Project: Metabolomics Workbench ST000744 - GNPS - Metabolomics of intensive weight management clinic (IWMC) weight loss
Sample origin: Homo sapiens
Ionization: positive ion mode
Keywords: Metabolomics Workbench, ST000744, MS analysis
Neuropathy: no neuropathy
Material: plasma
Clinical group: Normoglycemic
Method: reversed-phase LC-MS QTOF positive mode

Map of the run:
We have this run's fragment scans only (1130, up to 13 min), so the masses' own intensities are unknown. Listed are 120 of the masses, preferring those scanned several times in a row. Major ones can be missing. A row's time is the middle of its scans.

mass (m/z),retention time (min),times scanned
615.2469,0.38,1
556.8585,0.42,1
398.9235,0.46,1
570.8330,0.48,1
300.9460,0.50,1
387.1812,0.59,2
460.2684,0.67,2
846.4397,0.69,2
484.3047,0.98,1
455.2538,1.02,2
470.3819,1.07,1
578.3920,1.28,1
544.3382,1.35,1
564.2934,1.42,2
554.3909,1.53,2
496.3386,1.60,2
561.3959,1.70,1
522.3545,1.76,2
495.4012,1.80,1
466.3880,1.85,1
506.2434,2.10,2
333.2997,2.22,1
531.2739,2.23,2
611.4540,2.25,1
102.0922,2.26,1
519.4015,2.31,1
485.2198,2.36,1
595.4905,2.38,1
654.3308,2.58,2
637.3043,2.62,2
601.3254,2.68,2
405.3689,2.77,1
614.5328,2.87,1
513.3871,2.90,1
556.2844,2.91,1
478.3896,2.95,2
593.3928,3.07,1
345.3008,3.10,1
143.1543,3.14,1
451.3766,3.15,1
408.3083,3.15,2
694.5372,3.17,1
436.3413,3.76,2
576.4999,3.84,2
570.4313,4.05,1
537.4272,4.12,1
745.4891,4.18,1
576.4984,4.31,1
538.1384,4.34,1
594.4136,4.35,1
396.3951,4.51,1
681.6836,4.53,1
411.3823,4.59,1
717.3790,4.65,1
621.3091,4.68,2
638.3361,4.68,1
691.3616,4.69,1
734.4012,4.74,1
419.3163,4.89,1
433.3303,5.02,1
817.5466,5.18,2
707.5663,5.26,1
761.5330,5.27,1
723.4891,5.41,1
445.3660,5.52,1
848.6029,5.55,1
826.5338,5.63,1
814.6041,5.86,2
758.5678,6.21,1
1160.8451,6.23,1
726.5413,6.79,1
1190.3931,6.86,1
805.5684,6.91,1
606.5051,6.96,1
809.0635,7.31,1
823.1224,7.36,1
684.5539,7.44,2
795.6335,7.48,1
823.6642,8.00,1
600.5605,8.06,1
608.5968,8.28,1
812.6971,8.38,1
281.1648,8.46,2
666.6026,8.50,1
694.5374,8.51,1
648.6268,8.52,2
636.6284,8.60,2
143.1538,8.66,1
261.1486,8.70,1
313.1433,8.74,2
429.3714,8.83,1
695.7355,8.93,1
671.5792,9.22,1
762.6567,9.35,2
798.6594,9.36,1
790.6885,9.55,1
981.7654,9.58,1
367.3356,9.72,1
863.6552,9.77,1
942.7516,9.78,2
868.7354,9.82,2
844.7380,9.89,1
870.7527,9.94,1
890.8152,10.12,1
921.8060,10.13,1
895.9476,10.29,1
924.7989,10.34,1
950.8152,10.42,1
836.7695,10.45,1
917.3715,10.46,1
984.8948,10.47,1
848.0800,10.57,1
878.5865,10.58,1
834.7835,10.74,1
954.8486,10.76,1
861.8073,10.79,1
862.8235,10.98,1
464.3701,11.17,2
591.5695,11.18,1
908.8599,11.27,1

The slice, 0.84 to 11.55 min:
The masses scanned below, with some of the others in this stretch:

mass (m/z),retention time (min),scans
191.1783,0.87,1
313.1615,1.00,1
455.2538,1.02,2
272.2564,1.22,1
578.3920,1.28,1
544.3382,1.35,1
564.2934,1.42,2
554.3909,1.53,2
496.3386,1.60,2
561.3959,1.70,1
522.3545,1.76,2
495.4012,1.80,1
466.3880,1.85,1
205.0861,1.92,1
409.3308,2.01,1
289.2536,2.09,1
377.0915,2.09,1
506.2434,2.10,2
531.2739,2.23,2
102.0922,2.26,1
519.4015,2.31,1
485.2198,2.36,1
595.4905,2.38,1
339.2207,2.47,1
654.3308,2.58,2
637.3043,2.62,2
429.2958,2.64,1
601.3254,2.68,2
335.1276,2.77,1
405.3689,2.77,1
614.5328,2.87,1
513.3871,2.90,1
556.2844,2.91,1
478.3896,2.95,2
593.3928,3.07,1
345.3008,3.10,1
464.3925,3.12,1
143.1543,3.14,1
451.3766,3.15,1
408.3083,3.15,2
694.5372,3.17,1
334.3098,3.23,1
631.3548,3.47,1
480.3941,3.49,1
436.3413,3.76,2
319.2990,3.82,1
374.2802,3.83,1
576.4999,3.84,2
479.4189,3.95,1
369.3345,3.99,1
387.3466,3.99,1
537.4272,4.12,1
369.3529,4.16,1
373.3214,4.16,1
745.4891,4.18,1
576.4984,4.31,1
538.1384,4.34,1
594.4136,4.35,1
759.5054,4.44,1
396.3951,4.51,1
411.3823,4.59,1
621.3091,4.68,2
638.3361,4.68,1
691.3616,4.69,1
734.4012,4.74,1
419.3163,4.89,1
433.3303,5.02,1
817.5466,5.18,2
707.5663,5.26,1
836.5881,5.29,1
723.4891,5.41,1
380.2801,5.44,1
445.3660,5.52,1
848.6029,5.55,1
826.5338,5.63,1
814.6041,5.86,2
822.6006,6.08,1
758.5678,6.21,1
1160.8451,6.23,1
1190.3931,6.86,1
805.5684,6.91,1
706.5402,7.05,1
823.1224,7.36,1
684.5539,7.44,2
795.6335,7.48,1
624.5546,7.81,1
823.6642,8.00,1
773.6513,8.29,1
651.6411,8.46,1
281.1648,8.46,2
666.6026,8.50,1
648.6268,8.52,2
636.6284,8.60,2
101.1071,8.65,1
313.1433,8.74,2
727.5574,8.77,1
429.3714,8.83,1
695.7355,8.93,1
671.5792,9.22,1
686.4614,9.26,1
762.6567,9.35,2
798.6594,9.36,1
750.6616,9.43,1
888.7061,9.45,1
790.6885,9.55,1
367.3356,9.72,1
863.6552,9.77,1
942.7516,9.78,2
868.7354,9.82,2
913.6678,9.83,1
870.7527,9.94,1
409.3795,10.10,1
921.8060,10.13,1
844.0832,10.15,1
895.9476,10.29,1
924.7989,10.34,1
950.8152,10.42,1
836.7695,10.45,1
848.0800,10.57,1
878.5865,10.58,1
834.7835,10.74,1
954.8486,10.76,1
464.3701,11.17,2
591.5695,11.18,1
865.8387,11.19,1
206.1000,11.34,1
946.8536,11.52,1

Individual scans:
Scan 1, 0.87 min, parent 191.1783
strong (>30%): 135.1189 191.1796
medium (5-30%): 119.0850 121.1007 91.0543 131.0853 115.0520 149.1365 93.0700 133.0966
Best ion formula, uncertain: C14H23+. Another ion of the same compound would help confirm this.

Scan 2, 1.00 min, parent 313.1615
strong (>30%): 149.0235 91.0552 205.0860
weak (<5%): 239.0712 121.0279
Fragments with one fitting formula: 91.0552 C7H7+. Tentative formulas, best first: C14H26NaO6+ 0.12. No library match.

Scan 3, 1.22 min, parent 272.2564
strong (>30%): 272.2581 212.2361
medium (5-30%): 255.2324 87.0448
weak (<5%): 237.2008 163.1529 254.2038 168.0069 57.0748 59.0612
Best ion formula, uncertain: C16H34NO2+. A better scan would help confirm this.

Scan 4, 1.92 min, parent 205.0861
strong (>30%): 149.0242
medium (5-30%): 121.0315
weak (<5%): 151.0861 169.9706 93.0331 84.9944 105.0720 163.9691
Likely Monobutyl phthalate, CCCCOC(=O)c1ccccc1C(=O)O or a close isomer (C12H14O4, [M+H-H2O]+). Class: Benzene and substituted derivatives.
Structure candidates for C12H14O4 [M+H-H2O]+, most likely first:
  0.39 Monobutyl phthalate, CCCCOC(=O)c1ccccc1C(=O)O
  0.61 something else
Assigned peaks:
  149.0242 = C8H5O3+

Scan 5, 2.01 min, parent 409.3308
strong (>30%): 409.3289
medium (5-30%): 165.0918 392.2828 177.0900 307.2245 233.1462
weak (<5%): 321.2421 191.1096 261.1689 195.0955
Best ion formula, uncertain: C25H45O4+.

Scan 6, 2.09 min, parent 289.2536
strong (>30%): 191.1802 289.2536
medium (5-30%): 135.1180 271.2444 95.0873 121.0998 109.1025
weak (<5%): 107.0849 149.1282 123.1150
Mass differences fit H2O to 271.2444. Tentative formulas, best first: C20H33O+ 0.66. Under C20H33O+: fragments: 191.1802 C14H23+, 107.0849 C8H11+. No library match.

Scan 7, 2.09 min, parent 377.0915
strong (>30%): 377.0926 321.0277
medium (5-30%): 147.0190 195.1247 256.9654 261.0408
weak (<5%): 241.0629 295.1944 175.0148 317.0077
Reads as iron adduct ion (FeC17H23NO5+). A better scan would help confirm this.

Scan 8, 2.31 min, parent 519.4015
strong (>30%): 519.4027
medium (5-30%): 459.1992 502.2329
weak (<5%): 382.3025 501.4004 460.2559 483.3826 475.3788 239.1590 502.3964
Mass differences fit 2 H2O to 483.3826. No confident formula. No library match.

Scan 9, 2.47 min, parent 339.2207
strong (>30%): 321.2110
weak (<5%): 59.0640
Mass differences fit H2O to 321.2110. Tentative formulas, best first: C17H31N4OS+ 0.60. If right, neutral C17H30N4OS, [M+H]+. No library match.

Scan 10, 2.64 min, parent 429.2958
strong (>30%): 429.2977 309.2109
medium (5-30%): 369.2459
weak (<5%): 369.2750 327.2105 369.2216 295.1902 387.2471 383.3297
Best ion formula, uncertain: C22H46KO5+. Another ion of the same compound would help confirm this.

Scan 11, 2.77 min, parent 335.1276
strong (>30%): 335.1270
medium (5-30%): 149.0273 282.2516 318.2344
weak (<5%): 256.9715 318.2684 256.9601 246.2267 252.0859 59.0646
No confident formula. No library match.

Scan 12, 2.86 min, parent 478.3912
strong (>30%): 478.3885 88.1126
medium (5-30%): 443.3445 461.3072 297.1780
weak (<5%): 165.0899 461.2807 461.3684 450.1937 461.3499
Best ion formula, uncertain: C29H52NO4+. A better scan would help confirm this.
Assigned peaks:
  88.1126 = C5H14N+
  478.3885 = precursor

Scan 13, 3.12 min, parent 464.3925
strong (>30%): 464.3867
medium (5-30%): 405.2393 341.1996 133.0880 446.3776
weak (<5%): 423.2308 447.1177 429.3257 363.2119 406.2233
No confident formula. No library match.

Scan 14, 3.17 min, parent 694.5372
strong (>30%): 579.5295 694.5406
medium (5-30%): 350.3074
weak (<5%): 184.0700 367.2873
Best ion formula, uncertain: C37H77NO8P+.

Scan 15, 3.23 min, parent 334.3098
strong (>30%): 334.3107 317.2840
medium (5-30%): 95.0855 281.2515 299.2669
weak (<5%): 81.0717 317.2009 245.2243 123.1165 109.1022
Best ion formula, uncertain: C22H40NO+. This spectrum alone may not be enough to confirm it.
Assigned peaks:
  95.0855 = C7H11+
  109.1022 = C8H13+
  123.1165 = C9H15+
  317.2840 = C22H37O+
  334.3107 = precursor

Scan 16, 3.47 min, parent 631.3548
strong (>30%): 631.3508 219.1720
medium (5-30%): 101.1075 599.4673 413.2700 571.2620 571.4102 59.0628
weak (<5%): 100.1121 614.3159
Fragments with one fitting formula: 101.1075 C5H13N2+, 100.1121 C6H14N+. No confident formula. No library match.

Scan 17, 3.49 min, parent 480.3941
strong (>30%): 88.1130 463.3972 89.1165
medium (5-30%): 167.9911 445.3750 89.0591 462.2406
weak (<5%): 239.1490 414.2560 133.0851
Fragments with one fitting formula: 89.0591 C4H9O2+, 88.1130 C5H14N+. No confident formula. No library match.

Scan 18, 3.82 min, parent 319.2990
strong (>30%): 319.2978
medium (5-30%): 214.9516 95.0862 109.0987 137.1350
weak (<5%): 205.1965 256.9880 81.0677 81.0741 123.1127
Best ion formula, uncertain: C22H39O+. Another ion of the same compound would help confirm this.

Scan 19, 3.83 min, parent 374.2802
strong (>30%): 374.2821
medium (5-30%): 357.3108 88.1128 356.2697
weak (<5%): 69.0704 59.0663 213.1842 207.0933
Mass differences fit H2O to 356.2697. Fragments with one fitting formula: 88.1128 C5H14N+, 69.0704 C5H9+. No confident formula. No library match.

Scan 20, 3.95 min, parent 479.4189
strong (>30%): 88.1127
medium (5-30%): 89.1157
Fragments with one fitting formula: 88.1127 C5H14N+. Tentative formulas, best first: C29H55N2O3+ 0.44. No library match.

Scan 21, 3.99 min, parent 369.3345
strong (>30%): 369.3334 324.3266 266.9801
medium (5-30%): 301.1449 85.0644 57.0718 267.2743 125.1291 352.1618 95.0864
Fragments with one fitting formula: 95.0864 C7H11+. No confident formula. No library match.

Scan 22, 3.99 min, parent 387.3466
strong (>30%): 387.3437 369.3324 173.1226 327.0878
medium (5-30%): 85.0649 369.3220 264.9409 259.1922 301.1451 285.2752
Fragments with one fitting formula: 85.0649 C5H9O+. No confident formula. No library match.

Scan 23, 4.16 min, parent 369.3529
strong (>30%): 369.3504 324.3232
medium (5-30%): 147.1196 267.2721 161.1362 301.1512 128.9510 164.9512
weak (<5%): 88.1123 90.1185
Best ion formula, uncertain: C27H45+. Possibly formed in the source.

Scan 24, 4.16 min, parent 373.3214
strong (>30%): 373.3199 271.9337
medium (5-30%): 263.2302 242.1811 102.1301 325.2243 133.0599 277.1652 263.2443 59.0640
Best ion formula, uncertain: C22H43O4+. The selected precursor is its M+2 isotope peak.

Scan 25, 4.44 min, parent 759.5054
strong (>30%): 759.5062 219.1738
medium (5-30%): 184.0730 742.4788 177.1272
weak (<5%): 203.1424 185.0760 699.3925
Mass differences fit NH3 to 742.4788. Tentative formulas, best first: C36H77N2O10P2+ 0.26; C45H67N4O6+ 0.15. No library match.

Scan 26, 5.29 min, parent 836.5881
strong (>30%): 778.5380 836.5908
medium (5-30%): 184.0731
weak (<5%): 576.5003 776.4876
Best ion formula, uncertain: C44H84NO13+. The selected precursor is its M+2 isotope peak.

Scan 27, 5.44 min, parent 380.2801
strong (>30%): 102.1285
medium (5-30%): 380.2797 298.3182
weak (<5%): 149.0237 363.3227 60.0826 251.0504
Fragments with one fitting formula: 102.1285 C6H16N+. Tentative formulas, best first: C22H38NO4+ 0.38. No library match.

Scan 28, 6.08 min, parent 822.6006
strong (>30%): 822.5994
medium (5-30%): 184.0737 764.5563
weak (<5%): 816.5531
Best ion formula, uncertain: C47H85NO8P+. Class: Glycerophospholipids.
Assigned peaks:
  184.0737 = C5H15NO4P+
  764.5563 = C44H79NO7P+
  822.5994 = precursor

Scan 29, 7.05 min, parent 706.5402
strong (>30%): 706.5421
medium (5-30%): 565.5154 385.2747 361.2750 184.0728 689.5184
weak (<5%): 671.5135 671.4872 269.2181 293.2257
Ion formula C38H77NO8P+; adduct and structure open.

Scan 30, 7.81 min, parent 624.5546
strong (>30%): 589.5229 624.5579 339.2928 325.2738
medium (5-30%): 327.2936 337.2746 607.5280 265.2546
Ion formula C38H74NO5+; adduct and structure open. Class: Glycerolipids.
Assigned peaks:
  325.2738 = C20H37O3+
  327.2936 = C23H37N+•
  337.2746 = C21H37O3+
  339.2928 = C24H37N+•
  607.5280 = C38H71O5+
  624.5579 = precursor

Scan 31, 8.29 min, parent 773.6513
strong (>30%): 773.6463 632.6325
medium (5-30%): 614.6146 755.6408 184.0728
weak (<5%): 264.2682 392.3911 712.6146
Mass differences fit H2O to 755.6408, C2H8NO4P to 632.6325. No confident formula. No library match.

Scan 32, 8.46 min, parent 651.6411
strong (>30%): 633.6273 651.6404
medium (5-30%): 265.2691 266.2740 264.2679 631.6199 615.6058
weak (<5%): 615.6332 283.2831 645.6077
Tentative formulas, best first: C41H83N2O3+ 0.72. If right, neutral C41H82N2O3, [M+H]+. Under C41H83N2O3+: assigned product ions: 633.6273 C41H81N2O2+, 264.2679 C18H34N+. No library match.

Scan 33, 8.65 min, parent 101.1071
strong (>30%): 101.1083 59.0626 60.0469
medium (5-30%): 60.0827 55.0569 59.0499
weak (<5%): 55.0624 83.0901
C5H13N2+; most likely C5H12N2 as [M+H]+. No structure assigned. Much of the strong signal is not assigned to this ion.

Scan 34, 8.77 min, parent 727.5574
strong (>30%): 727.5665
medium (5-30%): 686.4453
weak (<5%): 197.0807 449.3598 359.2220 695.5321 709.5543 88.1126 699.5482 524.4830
Mass differences fit CH4O to 695.5321. Fragments with one fitting formula: 88.1126 C5H14N+. No confident formula. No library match.

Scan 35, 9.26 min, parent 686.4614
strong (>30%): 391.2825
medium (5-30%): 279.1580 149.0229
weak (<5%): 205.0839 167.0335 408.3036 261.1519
Tentative formulas, best first: C40H64NO8+ 0.68. If right, neutral C40H63NO8, [M+H]+. Under C40H64NO8+: assigned ions: 391.2825 C24H39O4+, 279.1580 C16H23O4+, 149.0229 C8H5O3+. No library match.

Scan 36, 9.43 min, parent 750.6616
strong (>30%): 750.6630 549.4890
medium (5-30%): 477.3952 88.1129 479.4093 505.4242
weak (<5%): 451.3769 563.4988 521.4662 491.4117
Ion formula C46H88NO6+; adduct and structure open. Class: Glycerolipids. A better scan would help confirm this.
Assigned peaks:
  451.3769 = C28H51O4+
  477.3952 = C30H53O4+
  479.4093 = C30H55O4+
  505.4242 = C32H57O4+
  549.4890 = C35H65O4+
  750.6630 = precursor

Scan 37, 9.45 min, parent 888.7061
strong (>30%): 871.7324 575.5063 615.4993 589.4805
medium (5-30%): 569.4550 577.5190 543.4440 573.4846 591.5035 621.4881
Ion formula C57H94NO6+; adduct and structure open. Class: Glycerolipids.
Assigned peaks:
  569.4550 = C37H61O4+
  577.5190 = C37H69O4+
  589.4805 = C37H65O5+
  591.5035 = C40H65NO2+•
  615.4993 = C39H67O5+
  621.4881 = C41H65O4+

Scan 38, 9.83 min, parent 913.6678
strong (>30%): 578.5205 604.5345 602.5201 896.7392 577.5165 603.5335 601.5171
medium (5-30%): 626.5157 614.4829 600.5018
Best ion formula, uncertain: C57H94KO6+.
Assigned peaks:
  577.5165 = C37H69O4+
  578.5205 = C39H71K+•
  601.5171 = C39H69O4+
  602.5201 = C41H71K+•
  603.5335 = C39H71O4+
  604.5345 = C41H73K+•
  614.4829 = C41H67KO+•
  626.5157 = C43H71K+•

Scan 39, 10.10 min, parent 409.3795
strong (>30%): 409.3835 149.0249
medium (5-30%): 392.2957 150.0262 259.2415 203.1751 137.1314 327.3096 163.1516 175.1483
No confident formula. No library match.

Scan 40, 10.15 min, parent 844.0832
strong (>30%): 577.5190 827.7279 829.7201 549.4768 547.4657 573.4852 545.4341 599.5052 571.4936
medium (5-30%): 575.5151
No confident formula. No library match.

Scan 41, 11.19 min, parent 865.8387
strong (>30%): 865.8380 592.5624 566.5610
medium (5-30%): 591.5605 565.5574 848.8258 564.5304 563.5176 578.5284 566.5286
Best ion formula, uncertain: C55H110NO5+. The selected precursor is its M+1 isotope peak.

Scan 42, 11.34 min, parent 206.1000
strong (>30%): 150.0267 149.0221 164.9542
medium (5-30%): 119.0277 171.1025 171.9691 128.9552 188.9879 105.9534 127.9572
No confident formula. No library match.

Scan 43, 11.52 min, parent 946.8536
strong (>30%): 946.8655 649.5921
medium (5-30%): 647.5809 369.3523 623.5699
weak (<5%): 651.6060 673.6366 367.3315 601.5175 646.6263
Best ion formula, uncertain: C63H112NO4+.
Structure candidates for C63H108O4 [M+NH4]+, most likely first:
  0.20 CCCCCC=CCC=CCCCCCCCC(=O)OC(CC=CCCCCCCCC(=O)OC1CCC2(C)C(=CCC3C2CCC2(C)C(C(C)CCCC(C)C)CCC32)C1)CCCCCC (in silico)
  0.80 something else
Assigned peaks:
  369.3523 = C27H45+
  601.5175 = C39H69O4+
  649.5921 = C45H77O2+
  651.6060 = C45H79O2+
  946.8655 = precursor

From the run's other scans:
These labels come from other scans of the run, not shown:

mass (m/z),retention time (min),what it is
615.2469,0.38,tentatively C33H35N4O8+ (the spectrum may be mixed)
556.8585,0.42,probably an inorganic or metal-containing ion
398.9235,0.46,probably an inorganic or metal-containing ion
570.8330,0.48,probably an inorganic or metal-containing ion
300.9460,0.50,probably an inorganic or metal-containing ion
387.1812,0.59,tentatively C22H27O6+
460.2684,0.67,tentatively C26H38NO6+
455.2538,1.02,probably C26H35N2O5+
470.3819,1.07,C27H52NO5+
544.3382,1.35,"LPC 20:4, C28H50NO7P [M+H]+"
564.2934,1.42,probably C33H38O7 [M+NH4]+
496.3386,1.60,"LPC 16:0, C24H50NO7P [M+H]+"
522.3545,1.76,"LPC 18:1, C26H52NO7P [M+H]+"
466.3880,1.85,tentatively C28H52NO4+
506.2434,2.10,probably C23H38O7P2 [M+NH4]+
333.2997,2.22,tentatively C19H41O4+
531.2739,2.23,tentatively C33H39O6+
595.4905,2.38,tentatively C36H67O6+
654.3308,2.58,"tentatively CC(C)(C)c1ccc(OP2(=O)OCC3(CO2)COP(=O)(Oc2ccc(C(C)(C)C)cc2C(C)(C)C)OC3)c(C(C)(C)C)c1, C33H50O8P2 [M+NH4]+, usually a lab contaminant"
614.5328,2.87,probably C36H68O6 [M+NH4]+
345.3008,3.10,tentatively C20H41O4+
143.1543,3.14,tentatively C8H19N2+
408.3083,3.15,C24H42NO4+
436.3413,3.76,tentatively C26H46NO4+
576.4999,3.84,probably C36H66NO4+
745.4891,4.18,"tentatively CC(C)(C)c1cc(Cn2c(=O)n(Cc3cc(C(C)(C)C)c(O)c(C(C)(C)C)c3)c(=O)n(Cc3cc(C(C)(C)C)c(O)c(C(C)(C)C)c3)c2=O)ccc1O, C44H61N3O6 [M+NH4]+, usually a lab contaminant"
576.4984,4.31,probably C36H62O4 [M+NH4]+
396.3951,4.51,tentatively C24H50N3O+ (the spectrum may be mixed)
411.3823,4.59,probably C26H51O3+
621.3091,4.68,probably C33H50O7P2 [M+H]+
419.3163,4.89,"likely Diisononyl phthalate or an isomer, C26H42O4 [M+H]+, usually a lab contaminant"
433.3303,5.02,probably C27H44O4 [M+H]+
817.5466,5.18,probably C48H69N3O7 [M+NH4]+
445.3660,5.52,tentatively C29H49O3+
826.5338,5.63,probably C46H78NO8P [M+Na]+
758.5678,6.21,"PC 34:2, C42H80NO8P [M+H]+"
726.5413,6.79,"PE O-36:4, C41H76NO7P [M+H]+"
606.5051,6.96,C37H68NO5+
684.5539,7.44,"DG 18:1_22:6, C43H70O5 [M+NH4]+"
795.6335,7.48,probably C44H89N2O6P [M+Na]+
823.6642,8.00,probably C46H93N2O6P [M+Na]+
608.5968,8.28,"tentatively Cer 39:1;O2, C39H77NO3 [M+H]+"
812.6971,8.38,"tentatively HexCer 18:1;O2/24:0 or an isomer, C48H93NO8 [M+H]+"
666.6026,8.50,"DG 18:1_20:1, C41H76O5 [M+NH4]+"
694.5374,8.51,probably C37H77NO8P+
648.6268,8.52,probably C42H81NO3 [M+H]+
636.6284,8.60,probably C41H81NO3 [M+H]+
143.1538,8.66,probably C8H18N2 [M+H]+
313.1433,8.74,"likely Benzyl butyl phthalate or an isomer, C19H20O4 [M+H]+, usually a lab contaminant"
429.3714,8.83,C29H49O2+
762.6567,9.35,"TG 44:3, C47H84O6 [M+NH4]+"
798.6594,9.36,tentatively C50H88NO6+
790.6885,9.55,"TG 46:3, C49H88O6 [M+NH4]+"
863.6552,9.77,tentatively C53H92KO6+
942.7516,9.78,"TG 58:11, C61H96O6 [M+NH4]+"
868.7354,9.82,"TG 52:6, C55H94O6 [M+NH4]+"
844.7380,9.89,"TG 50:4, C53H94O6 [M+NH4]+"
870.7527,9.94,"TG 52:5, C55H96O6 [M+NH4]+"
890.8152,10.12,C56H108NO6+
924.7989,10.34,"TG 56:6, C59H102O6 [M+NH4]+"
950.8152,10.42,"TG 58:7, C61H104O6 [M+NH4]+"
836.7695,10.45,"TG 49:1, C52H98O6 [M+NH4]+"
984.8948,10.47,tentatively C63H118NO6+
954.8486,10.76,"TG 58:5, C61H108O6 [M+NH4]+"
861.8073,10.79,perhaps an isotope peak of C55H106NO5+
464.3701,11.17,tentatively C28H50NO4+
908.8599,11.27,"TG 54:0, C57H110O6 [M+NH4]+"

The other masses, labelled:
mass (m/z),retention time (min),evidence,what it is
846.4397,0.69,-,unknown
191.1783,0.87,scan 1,tentatively C14H23+
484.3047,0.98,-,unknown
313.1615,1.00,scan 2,unknown
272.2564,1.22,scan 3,tentatively C16H34NO2+
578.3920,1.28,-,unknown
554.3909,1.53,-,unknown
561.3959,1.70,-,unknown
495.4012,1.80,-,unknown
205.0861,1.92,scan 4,"likely Monobutyl phthalate or an isomer, C12H14O4 [M+H-H2O]+, usually a lab contaminant"
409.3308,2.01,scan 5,tentatively C25H45O4+
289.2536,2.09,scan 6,unknown
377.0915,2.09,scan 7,probably an iron adduct ion
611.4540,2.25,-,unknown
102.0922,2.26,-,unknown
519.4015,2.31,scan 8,unknown
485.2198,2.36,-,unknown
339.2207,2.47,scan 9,unknown
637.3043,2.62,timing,"probably [M+H]+ of the molecule that gives 654.3308 (C33H50O8P2), usually a lab contaminant"
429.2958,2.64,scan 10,tentatively C22H46KO5+
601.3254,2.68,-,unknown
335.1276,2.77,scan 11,unknown
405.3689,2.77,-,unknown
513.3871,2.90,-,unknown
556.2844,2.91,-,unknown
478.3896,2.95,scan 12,tentatively C29H52NO4+
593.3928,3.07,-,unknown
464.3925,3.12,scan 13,unknown
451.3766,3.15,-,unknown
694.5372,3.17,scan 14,tentatively C37H77NO8P+
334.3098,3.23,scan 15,tentatively C22H40NO+
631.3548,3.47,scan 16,unknown
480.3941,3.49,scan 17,unknown
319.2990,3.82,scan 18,tentatively C22H39O+
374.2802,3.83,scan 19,unknown
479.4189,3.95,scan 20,unknown
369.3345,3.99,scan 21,unknown
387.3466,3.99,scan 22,unknown
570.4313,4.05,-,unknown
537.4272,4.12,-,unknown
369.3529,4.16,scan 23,tentatively C27H45+
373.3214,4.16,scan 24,perhaps an isotope peak of C22H43O4+
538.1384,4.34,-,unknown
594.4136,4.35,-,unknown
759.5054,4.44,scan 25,unknown
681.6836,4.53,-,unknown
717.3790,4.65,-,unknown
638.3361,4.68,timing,probably [M+NH4]+ of the molecule that gives 621.3091 (C33H50O7P2)
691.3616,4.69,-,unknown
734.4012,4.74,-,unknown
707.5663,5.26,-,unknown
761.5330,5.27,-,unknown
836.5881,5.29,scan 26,perhaps an isotope peak of C44H84NO13+
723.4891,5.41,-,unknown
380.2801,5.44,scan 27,unknown
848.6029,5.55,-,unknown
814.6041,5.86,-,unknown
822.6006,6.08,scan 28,tentatively C47H85NO8P+
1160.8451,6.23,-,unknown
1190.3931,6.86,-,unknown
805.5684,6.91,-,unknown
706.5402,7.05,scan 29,probably C38H77NO8P+
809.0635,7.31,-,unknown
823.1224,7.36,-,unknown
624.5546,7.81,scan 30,C38H74NO5+
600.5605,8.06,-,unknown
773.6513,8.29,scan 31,unknown
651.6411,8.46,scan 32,unknown
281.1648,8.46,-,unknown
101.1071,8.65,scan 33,probably C5H12N2 [M+H]+ (the spectrum may be mixed)
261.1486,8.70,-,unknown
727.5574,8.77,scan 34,unknown
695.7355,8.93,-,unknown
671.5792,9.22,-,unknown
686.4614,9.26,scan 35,unknown
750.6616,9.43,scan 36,probably C46H88NO6+
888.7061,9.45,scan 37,C57H94NO6+
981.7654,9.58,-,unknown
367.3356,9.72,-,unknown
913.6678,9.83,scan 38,tentatively C57H94KO6+
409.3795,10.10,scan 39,unknown
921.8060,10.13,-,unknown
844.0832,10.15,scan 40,unknown
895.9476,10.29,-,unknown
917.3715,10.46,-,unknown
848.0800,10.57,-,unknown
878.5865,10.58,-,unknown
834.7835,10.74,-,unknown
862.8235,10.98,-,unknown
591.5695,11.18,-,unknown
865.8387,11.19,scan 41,perhaps an isotope peak of C55H110NO5+
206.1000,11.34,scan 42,unknown
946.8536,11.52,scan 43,tentatively C63H112NO4+

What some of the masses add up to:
- At 2.58 min, 2 masses probably come from one molecule, tentatively CC(C)(C)c1ccc(OP2(=O)OCC3(CO2)COP(=O)(Oc2ccc(C(C)(C)C)cc2C(C)(C)C)OC3)c(C(C)(C)C)c1 (C33H50O8P2), usually a lab contaminant: 654.3308 [M+NH4]+ and 637.3043 [M+H]+.
- At 4.68 min, 2 masses probably come from one molecule, C33H50O7P2: 621.3091 [M+H]+ and 638.3361 [M+NH4]+.